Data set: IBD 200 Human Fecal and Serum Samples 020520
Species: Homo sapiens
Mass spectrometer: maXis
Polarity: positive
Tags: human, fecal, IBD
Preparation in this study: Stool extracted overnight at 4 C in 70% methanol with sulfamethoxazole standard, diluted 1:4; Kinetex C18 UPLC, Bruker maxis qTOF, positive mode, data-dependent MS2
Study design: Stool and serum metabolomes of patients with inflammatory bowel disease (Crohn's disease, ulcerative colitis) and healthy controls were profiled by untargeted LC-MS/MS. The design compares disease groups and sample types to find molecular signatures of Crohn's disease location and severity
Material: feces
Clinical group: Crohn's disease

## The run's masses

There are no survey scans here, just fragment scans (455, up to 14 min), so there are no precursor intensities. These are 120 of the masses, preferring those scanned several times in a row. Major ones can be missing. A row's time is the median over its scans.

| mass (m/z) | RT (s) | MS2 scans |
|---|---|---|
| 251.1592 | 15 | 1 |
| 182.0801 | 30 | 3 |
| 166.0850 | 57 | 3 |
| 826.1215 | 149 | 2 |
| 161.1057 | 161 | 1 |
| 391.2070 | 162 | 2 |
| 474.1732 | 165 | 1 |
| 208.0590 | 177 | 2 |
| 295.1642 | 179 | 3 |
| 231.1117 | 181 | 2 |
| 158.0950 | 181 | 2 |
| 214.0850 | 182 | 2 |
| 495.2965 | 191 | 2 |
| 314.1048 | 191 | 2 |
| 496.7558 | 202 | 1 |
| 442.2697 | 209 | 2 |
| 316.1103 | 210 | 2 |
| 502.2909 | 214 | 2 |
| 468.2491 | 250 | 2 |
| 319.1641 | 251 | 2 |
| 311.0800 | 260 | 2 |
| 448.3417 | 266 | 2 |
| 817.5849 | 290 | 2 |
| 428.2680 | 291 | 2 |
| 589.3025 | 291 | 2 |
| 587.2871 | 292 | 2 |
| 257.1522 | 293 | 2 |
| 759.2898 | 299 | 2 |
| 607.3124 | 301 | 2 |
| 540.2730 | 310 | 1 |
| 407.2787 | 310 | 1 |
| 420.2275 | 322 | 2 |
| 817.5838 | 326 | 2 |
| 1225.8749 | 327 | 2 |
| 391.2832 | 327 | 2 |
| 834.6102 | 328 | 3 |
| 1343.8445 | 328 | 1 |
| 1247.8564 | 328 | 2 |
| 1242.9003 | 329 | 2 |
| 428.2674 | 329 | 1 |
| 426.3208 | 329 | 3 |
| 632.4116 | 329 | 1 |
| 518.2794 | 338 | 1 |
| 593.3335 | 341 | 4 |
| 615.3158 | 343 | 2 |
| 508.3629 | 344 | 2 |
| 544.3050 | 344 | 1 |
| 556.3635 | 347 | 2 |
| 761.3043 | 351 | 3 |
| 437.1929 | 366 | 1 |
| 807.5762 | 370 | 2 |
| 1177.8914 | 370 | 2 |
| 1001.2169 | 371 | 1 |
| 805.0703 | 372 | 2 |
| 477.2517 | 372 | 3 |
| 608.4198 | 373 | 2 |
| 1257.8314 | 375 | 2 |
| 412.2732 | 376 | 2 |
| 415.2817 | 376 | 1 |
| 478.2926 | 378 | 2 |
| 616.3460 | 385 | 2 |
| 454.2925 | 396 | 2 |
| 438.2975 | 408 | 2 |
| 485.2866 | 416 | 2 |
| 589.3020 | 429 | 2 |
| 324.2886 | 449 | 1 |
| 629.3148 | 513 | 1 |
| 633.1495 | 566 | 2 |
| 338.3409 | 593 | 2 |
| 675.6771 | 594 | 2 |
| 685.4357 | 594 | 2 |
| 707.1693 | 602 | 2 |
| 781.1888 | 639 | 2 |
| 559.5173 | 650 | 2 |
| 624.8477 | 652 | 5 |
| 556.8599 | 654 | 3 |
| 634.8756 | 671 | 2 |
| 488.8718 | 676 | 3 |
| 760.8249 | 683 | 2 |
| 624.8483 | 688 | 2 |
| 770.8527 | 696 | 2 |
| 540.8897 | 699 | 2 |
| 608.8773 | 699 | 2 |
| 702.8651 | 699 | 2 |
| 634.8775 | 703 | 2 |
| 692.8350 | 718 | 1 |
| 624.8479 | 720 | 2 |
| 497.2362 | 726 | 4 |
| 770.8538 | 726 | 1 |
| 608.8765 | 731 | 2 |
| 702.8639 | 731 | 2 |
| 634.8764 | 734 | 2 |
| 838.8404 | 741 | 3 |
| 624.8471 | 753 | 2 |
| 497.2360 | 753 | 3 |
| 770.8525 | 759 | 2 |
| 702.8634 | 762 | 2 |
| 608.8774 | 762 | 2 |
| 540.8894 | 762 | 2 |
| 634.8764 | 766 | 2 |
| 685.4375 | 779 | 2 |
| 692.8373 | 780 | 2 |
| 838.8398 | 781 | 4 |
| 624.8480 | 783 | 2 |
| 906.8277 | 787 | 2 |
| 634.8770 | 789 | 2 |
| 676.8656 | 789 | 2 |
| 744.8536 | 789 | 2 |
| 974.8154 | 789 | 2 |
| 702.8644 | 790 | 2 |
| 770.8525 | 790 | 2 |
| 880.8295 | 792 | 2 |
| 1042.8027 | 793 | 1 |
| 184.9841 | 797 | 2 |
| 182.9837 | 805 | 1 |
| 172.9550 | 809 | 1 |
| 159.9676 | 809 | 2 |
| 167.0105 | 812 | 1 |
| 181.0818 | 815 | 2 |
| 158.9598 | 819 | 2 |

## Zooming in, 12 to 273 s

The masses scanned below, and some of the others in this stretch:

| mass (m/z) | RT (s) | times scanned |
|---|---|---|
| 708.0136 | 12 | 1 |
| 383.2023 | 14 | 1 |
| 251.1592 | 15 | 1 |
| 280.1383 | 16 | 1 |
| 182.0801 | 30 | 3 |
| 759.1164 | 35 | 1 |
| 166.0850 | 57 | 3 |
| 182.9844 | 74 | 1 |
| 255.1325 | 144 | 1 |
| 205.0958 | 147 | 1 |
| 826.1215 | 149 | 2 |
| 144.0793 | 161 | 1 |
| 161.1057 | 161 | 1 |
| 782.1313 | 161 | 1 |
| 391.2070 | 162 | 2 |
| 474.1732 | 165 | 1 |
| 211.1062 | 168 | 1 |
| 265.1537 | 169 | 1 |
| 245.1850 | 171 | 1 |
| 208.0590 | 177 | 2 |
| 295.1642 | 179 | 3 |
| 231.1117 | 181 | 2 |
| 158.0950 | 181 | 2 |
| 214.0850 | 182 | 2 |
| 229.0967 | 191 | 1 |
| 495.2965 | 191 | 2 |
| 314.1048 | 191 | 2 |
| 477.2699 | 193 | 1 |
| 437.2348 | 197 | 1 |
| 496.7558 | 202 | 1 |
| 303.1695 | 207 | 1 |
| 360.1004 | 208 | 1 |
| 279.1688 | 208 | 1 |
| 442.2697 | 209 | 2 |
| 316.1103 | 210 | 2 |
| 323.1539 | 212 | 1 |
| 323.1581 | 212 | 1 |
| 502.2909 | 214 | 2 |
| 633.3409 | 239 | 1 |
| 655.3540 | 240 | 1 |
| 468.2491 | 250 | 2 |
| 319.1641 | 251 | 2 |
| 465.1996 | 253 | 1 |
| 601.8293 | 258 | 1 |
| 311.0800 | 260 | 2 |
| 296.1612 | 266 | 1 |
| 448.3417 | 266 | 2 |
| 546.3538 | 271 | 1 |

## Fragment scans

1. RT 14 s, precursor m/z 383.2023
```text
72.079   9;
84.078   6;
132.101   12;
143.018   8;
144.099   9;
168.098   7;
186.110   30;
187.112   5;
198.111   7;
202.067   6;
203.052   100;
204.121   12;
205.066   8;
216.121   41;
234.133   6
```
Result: Fragments with one fitting formula: 84.078 C5H10N+, 72.079 C4H10N+. No formula scored well. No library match.

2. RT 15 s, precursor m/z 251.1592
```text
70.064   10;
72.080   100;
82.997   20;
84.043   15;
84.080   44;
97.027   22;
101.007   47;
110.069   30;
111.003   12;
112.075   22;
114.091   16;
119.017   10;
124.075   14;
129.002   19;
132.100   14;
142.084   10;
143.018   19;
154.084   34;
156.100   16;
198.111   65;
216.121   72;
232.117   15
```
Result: Precursor loses H2O + NH3 to 216.121. Fragments with one fitting formula: 84.080 C5H10N+, 72.080 C4H10N+, 70.064 C4H8N+. Formula candidates: C10H23N2O5+ 0.10. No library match.

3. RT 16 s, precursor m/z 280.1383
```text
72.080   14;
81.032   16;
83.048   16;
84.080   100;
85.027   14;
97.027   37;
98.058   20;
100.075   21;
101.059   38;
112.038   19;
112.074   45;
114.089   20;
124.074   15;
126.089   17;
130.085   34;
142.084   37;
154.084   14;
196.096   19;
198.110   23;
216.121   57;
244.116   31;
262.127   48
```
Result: C11H22NO7+; most likely C11H21NO7 as [M+H]+. No structure assigned. Likely class: Carboxylic acids and derivatives.
Annotated peaks: 262.127: C11H20NO6+; 244.116: C11H18NO5+; 216.121: C10H18NO4+; 198.110: C10H16NO3+; 196.096: C10H14NO3+; 154.084: C8H12NO2+; 142.084: C7H12NO2+; 130.085: C6H12NO2+; 126.089: C7H12NO+; 124.074: C7H10NO+; 114.089: C6H12NO+; 112.074: C6H10NO+; 112.038: C5H6NO2+; 101.059: C5H9O2+; 100.075: C5H10NO+; 98.058: C5H8NO+; 97.027: C5H5O2+; 85.027: C4H5O2+; 84.080: C5H10N+; 83.048: C5H7O+; 81.032: C5H5O+; 72.080: C4H10N+
Possible structures for C11H21NO7 [M+H]+ (probability): N-(1-deoxy-fructopyranos-1-yl)-valine betaine, CC(C)C(NCC1(O)OCC(O)C(O)C1O)C(=O)O: 0.10; N-(1-Deoxy-1-fructosyl)valine, CC(C)C(NCC1(O)OC(CO)C(O)C1O)C(=O)O: 0.09; CC(C)C(NCC(=O)C(O)C(O)C(O)CO)C(=O)O: 0.04; none of these: 0.77

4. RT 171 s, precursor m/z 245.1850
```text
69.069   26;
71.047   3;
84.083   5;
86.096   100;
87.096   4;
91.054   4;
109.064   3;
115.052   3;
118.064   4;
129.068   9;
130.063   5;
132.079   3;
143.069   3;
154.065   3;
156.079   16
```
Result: C12H25N2O3+; most likely C12H24N2O3 as [M+H]+. No structure assigned. Likely class: Carboxylic acids and derivatives.
Annotated peaks: 130.063: C9H8N+; 129.068: C10H9+; 86.096: C5H12N+; 69.069: C5H9+

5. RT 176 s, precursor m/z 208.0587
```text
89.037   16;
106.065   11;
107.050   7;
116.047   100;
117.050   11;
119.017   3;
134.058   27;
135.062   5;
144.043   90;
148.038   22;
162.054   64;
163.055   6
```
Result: C10H10NO4+; most likely C10H9NO4 as [M+H]+. No structure assigned. Likely class: Indoles and derivatives.
Annotated peaks: 162.054: C9H8NO2+; 148.038: C8H6NO2+; 144.043: C9H6NO+; 134.058: C8H8NO+; 116.047: C8H6N+; 107.050: C7H7O+; 106.065: C7H8N+; 89.037: C7H5+
Possible structures for C10H9NO4 [M+H]+ (probability): 2-(7-hydroxy-2-oxo-1,3-dihydroindol-3-yl)acetic acid, O=C(O)CC1C(=O)Nc2c(O)cccc21: 0.14; 2-(6-hydroxy-2-oxo-1,3-dihydroindol-3-yl)acetic acid, O=C(O)CC1C(=O)Nc2cc(O)ccc21: 0.05; 2-(5-hydroxy-2-oxo-1,3-dihydroindol-3-yl)acetic acid, O=C(O)CC1C(=O)Nc2ccc(O)cc21 (in silico): 0.03; none of these: 0.78

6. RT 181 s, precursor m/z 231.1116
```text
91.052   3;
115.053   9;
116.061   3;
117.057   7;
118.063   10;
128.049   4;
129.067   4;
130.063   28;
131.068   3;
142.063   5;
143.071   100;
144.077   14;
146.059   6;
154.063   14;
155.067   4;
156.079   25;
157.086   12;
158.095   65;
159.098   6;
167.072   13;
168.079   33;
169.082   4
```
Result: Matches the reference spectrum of Tetrahydroharman-3-carboxylic acid. Formula C13H14N2O2, ion [M+H]+, structure CC1NC(C(=O)O)Cc2c1[nH]c1ccccc21. Compound class: Harmala alkaloids.
Annotated peaks: 168.079: C12H10N+; 158.095: C11H12N+; 156.079: C11H10N+; 154.063: C11H8N+; 146.059: C9H8NO+; 142.063: C10H8N+; 130.063: C9H8N+ indolylmethyl (quinolinium); 129.067: C10H9+; 128.049: C9H6N+; 118.063: C8H8N+; 115.053: C9H7+; 91.052: C7H7+

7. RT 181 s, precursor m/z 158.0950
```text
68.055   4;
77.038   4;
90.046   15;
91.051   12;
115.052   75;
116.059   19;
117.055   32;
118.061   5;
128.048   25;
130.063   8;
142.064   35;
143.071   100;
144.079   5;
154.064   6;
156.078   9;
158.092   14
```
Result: Ion formula C11H12N+; adduct and structure open. Possibly formed in the source.
Annotated peaks: 144.079: C10H10N+; 142.064: C10H8N+; 130.063: C9H8N+; 128.048: C9H6N+; 115.052: C9H7+; 77.038: C6H5+

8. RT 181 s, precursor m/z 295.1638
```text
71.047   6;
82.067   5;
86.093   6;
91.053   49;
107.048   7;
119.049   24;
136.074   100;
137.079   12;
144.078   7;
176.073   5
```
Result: H-Tyr-Leu-OH, CC(C)CC(NC(=O)C(N)Cc1ccc(O)cc1)C(=O)O or a close isomer (C15H22N2O4, [M+H]+). Likely class: Carboxylic acids and derivatives.
Annotated peaks: 144.078: C10H10N+; 136.074: C8H10NO+; 119.049: C8H7O+; 107.048: C7H7O+; 91.053: C7H7+; 71.047: C4H7O+
Possible structures for C15H22N2O4 [M+H]+ (probability): H-Tyr-Leu-OH, CC(C)CC(NC(=O)C(N)Cc1ccc(O)cc1)C(=O)O: 0.40; H-Tyr-Ile-OH, CCC(C)C(NC(=O)C(N)Cc1ccc(O)cc1)C(=O)O: 0.09; none of these: 0.51

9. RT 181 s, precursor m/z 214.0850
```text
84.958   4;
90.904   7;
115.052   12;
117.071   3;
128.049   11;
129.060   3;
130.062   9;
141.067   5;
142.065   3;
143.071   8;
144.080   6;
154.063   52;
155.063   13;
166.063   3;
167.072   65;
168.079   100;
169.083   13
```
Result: C13H12NO2+; most likely C13H11NO2 as [M+H]+. No structure assigned.
Annotated peaks: 168.079: C12H10N+; 154.063: C11H8N+; 144.080: C10H10N+; 141.067: C11H9+; 130.062: C9H8N+; 128.049: C9H6N+; 115.052: C9H7+
Possible structures for C13H11NO2 [M+H]+ (probability): 5-(1H-indol-3-yl)penta-2,4-dienoic acid, O=C(O)C=CC=Cc1c[nH]c2ccccc12: 0.07; 2-(3H-pyrrolo[1,2-a]indol-3-yl)acetic acid, O=C(O)CC1C=Cn2c1cc1ccccc12: 0.05; none of these: 0.88

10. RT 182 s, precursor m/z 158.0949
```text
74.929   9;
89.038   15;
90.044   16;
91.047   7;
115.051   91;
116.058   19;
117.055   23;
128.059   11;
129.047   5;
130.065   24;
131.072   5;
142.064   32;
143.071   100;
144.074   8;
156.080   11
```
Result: Ion formula C11H12N+; adduct and structure open. Possibly formed in the source.
Annotated peaks: 142.064: C10H8N+; 130.065: C9H8N+; 115.051: C9H7+; 89.038: C7H5+

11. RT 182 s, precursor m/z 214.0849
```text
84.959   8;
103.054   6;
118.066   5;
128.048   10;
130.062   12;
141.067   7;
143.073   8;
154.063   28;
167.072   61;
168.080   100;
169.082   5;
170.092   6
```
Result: C13H12NO2+; most likely C13H11NO2 as [M+H]+. No structure assigned.
Annotated peaks: 168.080: C12H10N+; 154.063: C11H8N+; 141.067: C11H9+; 130.062: C9H8N+; 128.048: C9H6N+; 118.066: C8H8N+; 103.054: C8H7+
Possible structures for C13H11NO2 [M+H]+ (probability): 5-(1H-indol-3-yl)penta-2,4-dienoic acid, O=C(O)C=CC=Cc1c[nH]c2ccccc12: 0.07; 2-(3H-pyrrolo[1,2-a]indol-3-yl)acetic acid, O=C(O)CC1C=Cn2c1cc1ccccc12: 0.05; none of these: 0.88

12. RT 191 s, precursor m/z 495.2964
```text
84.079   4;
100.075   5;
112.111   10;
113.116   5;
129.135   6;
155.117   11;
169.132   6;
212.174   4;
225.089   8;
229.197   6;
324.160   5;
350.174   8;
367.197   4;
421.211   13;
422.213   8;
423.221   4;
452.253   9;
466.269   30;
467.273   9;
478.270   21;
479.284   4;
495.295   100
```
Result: C28H39N4O4+; most likely C28H38N4O4 as [M+H]+. No structure assigned.
Annotated peaks: 495.295: C28H39N4O4+ (precursor); 478.270: C28H36N3O4+; 466.269: C27H36N3O4+; 452.253: C26H34N3O4+; 423.221: C25H31N2O4+; 421.211: C25H29N2O4+; 324.160: C20H22NO3+; 225.089: C15H13O2+; 212.174: C11H22N3O+; 169.132: C9H17N2O+; 155.117: C8H15N2O+; 129.135: C7H17N2+; 112.111: C7H14N+; 100.075: C5H10NO+; 84.079: C5H10N+
Possible structures for C28H38N4O4 [M+H]+ (probability): O=C1CC2NCCCNCCCCN(CCCN1)C(=O)CCc1ccc(O)c(c1)Oc1ccc2cc1 (in silico): 0.14; O=C1CC2NCCCNCCCCN(CCCN1)C(=O)C(Cc1ccc(O)cc1)c1cc2ccc1O (in silico): 0.03; none of these: 0.83

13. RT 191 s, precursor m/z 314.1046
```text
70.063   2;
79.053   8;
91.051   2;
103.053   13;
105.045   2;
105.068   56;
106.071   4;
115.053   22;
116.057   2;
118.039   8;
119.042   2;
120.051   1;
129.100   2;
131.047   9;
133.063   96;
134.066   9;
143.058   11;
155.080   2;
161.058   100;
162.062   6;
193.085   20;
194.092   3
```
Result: Likely S-sinapyl-cysteine, COc1cc(C=CCSCC(N)C(=O)O)cc(OC)c1O (C14H19NO5S, [M+H]+).
Annotated peaks: 193.085: C11H13O3+ (*CC=Cc1cc(OC)c(O)c(OC)c1); 161.058: C10H9O2+; 133.063: C9H9O+; 131.047: C9H7O+; 115.053: C9H7+; 105.068: C8H9+; 103.053: C8H7+; 79.053: C6H7+
Possible structures for C14H19NO5S [M+H]+ (probability): S-sinapyl-cysteine, COc1cc(C=CCSCC(N)C(=O)O)cc(OC)c1O: 0.73; COc1cc(C=CCNC(CS)C(=O)O)cc(OC)c1O: 0.06; none of these: 0.21

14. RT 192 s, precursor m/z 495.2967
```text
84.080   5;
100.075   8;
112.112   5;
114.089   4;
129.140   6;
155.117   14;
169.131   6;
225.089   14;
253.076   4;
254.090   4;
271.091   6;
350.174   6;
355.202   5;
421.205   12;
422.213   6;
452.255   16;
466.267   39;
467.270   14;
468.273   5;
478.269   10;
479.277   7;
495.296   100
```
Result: C28H39N4O4+; most likely C28H38N4O4 as [M+H]+. No structure assigned.
Annotated peaks: 495.296: C28H39N4O4+ (precursor); 478.269: C28H36N3O4+; 466.267: C27H36N3O4+; 452.255: C26H34N3O4+; 421.205: C25H29N2O4+; 355.202: C26H27O+; 271.091: C16H15O4+; 254.090: C14H12N3O2+; 225.089: C15H13O2+; 169.131: C9H17N2O+; 155.117: C8H15N2O+; 114.089: C6H12NO+; 112.112: C7H14N+; 100.075: C5H10NO+; 84.080: C5H10N+
Possible structures for C28H38N4O4 [M+H]+ (probability): O=C1CC2NCCCNCCCCN(CCCN1)C(=O)CCc1ccc(O)c(c1)Oc1ccc2cc1 (in silico): 0.14; O=C1CC2NCCCNCCCCN(CCCN1)C(=O)C(Cc1ccc(O)cc1)c1cc2ccc1O (in silico): 0.03; none of these: 0.83

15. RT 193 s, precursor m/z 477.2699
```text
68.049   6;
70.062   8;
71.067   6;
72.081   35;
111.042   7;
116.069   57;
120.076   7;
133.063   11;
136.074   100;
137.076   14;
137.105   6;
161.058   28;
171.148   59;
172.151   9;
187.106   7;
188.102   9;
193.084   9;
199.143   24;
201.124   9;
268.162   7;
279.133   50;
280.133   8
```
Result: C24H37N4O6+; most likely C24H36N4O6 as [M+H]+. No structure assigned.
Annotated peaks: 279.133: C14H19N2O4+; 268.162: C13H22N3O3+; 199.143: C10H19N2O2+; 193.084: C11H13O3+; 188.102: C7H14N3O3+; 187.106: C8H15N2O3+; 171.148: C9H19N2O+; 161.058: C10H9O2+; 137.105: C8H13N2+; 136.074: C8H10NO+; 133.063: C9H9O+; 120.076: C3H10N3O2+; 116.069: C5H10NO2+; 111.042: C6H7O2+; 72.081: C4H10N+; 68.049: C4H6N+
Possible structures for C24H36N4O6 [M+H]+ (probability): CC(C)C(N)C(=O)NC(C(=O)NC(Cc1ccc(O)cc1)C(=O)N1CCCC1C(=O)O)C(C)C (in silico): 0.22; none of these: 0.78

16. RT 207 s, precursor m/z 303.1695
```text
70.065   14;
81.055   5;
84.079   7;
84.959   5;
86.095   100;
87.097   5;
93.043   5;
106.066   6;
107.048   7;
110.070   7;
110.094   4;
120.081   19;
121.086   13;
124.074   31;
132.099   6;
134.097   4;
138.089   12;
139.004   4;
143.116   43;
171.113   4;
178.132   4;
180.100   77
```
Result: Formula candidates: C17H23N2O3+ 0.55. If right, neutral C17H22N2O3, [M+H]+. If C17H23N2O3+: fragment formulas: 180.100 C10H14NO2+, 171.113 C8H15N2O2+, 143.116 C7H15N2O+, 138.089 C8H12NO+, 132.099 C6H14NO2+, 124.074 C7H10NO+, 121.086 C5H13O3+, 120.081 C8H10N+, 110.094 C7H12N+, 107.048 C7H7O+, 106.066 C7H8N+, 93.043 C5H5N2+, 86.095 C5H12N+, 84.079 C5H10N+, 70.065 C4H8N+. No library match.

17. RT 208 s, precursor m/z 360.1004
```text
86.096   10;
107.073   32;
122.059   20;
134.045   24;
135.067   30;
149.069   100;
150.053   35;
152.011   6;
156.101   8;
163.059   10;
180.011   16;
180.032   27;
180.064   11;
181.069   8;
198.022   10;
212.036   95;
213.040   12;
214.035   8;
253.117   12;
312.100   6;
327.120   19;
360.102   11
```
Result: Level 3: C17H17N3O4S | [M+H]+ | Omeprazole sulfide 5-carboxylic acid or isomer | COc1ccc2[nH]c(SCc3ncc(C(=O)O)c(OC)c3C)nc2c1.
Annotated peaks: 360.102: C17H18N3O4S+ (precursor); 212.036: C9H10NO3S+; 180.064: C9H10NO3+; 150.053: C8H8NO2+; 149.069: C8H9N2O+; 134.045: C4H8NO4+; 122.059: C7H8NO+

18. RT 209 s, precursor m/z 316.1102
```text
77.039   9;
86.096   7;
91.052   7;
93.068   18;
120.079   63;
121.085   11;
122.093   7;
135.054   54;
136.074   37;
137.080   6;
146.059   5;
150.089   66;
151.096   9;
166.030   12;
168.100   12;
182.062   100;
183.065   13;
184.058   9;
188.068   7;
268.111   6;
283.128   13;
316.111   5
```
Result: Likely 5-O-Desmethyl Omeprazole Sulfide, COc1c(C)cnc(CSc2nc3ccc(O)cc3[nH]2)c1C (C16H17N3O2S, [M+H]+). Likely class: Benzimidazoles.
Annotated peaks: 316.111: C16H18N3O2S+ (precursor); 188.068: C11H10NO2+; 182.062: C9H12NOS+ (*SCc1ncc(C)c(OC)c1C); 168.100: C9H14NO2+; 166.030: C8H8NOS+; 150.089: C9H12NO+ (*Cc1ncc(C)c(OC)c1C); 146.059: C9H8NO+; 136.074: C8H10NO+ (*c1ncc(C)c(OC)c1C); 135.054: C7H7N2O+ (*c1nc2ccc(O)cc2[nH]1); 120.079: C8H10N+; 93.068: C7H9+; 91.052: C7H7+; 86.096: C5H12N+; 77.039: C6H5+ phenyl
Possible structures for C16H17N3O2S [M+H]+ (probability): 5-O-Desmethyl Omeprazole Sulfide, COc1c(C)cnc(CSc2nc3ccc(O)cc3[nH]2)c1C: 0.75; none of these: 0.25

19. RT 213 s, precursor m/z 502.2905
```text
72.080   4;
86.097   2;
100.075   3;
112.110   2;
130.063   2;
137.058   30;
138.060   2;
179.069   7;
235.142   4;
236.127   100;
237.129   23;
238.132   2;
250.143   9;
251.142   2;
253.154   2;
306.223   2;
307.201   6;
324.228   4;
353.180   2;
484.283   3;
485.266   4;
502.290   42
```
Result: C27H40N3O6+; most likely C27H39N3O6 as [M+H]+. No structure assigned. Likely class: Phenols.
Annotated peaks: 502.290: C27H40N3O6+ (precursor); 250.143: C14H20NO3+; 236.127: C13H18NO3+; 179.069: C10H11O3+; 137.058: C8H9O2+; 72.080: C4H10N+
Possible structures for C27H39N3O6 [M+H]+ (probability): COc1cc(CCC(=O)NCCCCNCCCNC(=O)CCc2ccc(O)c(OC)c2)ccc1O (in silico): 0.16; COc1ccc(CCC(=O)NCCCCNCCCNC(=O)CCc2ccc(OC)c(O)c2)cc1O (in silico): 0.03; none of these: 0.81

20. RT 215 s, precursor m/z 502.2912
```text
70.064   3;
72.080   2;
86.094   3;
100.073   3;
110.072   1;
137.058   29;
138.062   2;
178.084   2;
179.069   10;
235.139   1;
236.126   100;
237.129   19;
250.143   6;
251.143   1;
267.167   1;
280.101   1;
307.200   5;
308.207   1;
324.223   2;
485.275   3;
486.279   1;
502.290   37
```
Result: C27H40N3O6+; most likely C27H39N3O6 as [M+H]+. No structure assigned. Likely class: Phenols.
Annotated peaks: 502.290: C27H40N3O6+ (precursor); 250.143: C14H20NO3+; 236.126: C13H18NO3+; 179.069: C10H11O3+; 137.058: C8H9O2+
Possible structures for C27H39N3O6 [M+H]+ (probability): COc1cc(CCC(=O)NCCCCNCCCNC(=O)CCc2ccc(O)c(OC)c2)ccc1O (in silico): 0.16; COc1ccc(CCC(=O)NCCCCNCCCNC(=O)CCc2ccc(OC)c(O)c2)cc1O (in silico): 0.03; none of these: 0.81

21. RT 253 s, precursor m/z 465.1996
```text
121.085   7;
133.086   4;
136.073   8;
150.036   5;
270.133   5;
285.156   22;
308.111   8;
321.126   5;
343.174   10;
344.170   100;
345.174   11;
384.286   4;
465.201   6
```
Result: C24H30N2NaO6+; most likely C24H30N2O6 as [M+Na]+. No structure assigned. Another ion of the same compound would help confirm this.
Annotated peaks: 150.036: C4H8NO5+; 121.085: C5H13O3+

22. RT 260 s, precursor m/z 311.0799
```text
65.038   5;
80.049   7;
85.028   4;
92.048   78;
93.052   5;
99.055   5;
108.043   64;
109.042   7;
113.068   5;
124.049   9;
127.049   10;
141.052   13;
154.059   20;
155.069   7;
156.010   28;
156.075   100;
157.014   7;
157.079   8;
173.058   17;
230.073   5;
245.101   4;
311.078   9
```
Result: [M+H]+, C12H14N4O4S, c1(OC)cc(NS(=O)(=O)c2ccc(N)cc2)nc(OC)n1, Sulfadimethoxine [level 2]. Compound class: Benzenoids > Benzene and substituted derivatives.
Annotated peaks: 311.078: C12H15N4O4S+ (precursor); 245.101: C12H13N4O2+; 156.075: C6H10N3O2+ (*Nc1cc(OC)nc(OC)n1); 156.010: C6H6NO2S+ (*S(=O)(=O)c1ccc(N)cc1); 155.069: C8H11O3+; 154.059: C6H8N3O2+ (*Nc1cc(OC)nc(OC)n1); 141.052: C7H9O3+; 127.049: C5H7N2O2+; 124.049: C5H6N3O+; 108.043: C6H6NO+; 99.055: C4H7N2O+; 92.048: C6H6N+ (*c1ccc(N)cc1); 80.049: C5H6N+; 65.038: C5H5+

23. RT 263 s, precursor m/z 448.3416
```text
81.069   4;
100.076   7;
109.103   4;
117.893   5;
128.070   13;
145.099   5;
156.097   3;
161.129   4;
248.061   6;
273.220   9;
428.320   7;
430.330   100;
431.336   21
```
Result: Ion formula C27H46NO4+; adduct and structure open. Likely class: Steroids and steroid derivatives.
Annotated peaks: 430.330: C27H44NO3+; 273.220: C19H29O+; 145.099: C11H13+; 128.070: C6H10NO2+; 100.076: C5H10NO+; 81.069: C6H9+

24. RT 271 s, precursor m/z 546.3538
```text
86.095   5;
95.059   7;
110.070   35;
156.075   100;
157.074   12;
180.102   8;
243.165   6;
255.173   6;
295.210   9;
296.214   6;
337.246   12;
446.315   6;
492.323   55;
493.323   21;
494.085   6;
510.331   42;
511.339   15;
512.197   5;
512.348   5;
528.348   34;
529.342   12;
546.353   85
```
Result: Tentative: His-CA (C30H47N3O6, [M+H]+), CC(CCC(=O)NC(Cc1c[nH]cn1)C(=O)O)C1CCC2C3C(O)CC4CC(O)CCC4(C)C3CC(O)C12C, or a close isomer. Ambiguous: His-bMCA (CC(CCC(=O)NC(Cc1c[nH]cn1)C(=O)O)C1CCC2C3C(O)C(O)C4CC(O)CCC4(C)C3CCC12C) fits too.
Annotated peaks: 546.353: C30H48N3O6+ (precursor); 510.331: C30H44N3O4+; 493.323: C27H45N2O6+; 492.323: C28H46NO6+; 295.210: C14H31O6+; 157.074: C10H9N2+; 156.075: C6H10N3O2+; 110.070: C5H8N3+

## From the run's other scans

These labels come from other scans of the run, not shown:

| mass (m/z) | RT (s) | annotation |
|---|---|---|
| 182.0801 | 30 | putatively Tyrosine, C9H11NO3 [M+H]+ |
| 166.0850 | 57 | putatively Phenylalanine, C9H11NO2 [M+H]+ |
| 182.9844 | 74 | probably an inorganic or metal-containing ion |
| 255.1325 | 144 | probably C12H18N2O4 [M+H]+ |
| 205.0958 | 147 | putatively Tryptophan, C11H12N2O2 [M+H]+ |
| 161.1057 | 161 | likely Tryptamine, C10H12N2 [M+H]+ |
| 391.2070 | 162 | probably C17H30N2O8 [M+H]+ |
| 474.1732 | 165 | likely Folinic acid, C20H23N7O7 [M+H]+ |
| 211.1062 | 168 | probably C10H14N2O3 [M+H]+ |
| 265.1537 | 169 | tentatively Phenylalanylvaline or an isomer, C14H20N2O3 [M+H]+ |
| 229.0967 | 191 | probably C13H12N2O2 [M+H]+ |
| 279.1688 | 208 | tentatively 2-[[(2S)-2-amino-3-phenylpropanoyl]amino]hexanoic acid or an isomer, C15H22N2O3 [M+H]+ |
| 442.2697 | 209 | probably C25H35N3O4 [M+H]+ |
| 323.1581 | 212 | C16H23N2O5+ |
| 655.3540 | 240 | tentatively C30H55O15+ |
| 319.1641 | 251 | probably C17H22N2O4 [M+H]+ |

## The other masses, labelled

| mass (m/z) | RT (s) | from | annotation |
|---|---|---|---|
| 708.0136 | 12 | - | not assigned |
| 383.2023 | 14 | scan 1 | not assigned |
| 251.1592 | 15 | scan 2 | not assigned |
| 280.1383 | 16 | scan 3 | probably C11H21NO7 [M+H]+ |
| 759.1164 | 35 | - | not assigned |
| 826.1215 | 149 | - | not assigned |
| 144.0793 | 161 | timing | probably [M+H-NH3]+ of the molecule that gives 161.1057 (likely Tryptamine) |
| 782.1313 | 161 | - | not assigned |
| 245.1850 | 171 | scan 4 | probably C12H24N2O3 [M+H]+ |
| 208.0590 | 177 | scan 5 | probably C10H9NO4 [M+H]+ |
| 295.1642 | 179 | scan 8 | H-Tyr-Leu-OH or an isomer, C15H22N2O4 [M+H]+ |
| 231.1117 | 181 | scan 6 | putatively Tetrahydroharman-3-carboxylic acid, C13H14N2O2 [M+H]+ |
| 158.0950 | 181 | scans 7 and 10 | C11H12N+ |
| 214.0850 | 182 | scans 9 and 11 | probably C13H11NO2 [M+H]+ |
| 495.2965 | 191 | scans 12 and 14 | probably C28H38N4O4 [M+H]+ |
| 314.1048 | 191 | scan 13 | likely S-sinapyl-cysteine, C14H19NO5S [M+H]+ |
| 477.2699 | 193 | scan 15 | probably C24H36N4O6 [M+H]+ |
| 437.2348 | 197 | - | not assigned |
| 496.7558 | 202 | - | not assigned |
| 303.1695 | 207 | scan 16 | not assigned |
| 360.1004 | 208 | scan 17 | tentatively Omeprazole sulfide 5-carboxylic acid or an isomer, C17H17N3O4S [M+H]+ |
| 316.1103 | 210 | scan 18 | likely 5-O-Desmethyl Omeprazole Sulfide, C16H17N3O2S [M+H]+ |
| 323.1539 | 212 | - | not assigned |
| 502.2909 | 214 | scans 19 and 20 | probably C27H39N3O6 [M+H]+ |
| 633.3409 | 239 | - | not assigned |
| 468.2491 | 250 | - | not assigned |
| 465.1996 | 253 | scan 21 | probably C24H30N2O6 [M+Na]+ |
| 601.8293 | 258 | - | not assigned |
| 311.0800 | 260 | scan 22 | putatively Sulfadimethoxine, C12H14N4O4S [M+H]+, often an added standard |
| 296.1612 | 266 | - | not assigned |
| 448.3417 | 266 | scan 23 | C27H46NO4+ |
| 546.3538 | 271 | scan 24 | tentatively His-CA or an isomer, C30H47N3O6 [M+H]+ |

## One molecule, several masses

- At 161 s, 2 masses probably come from one molecule, likely Tryptamine (C10H12N2): 161.1057 [M+H]+ and 144.0793 [M+H-NH3]+.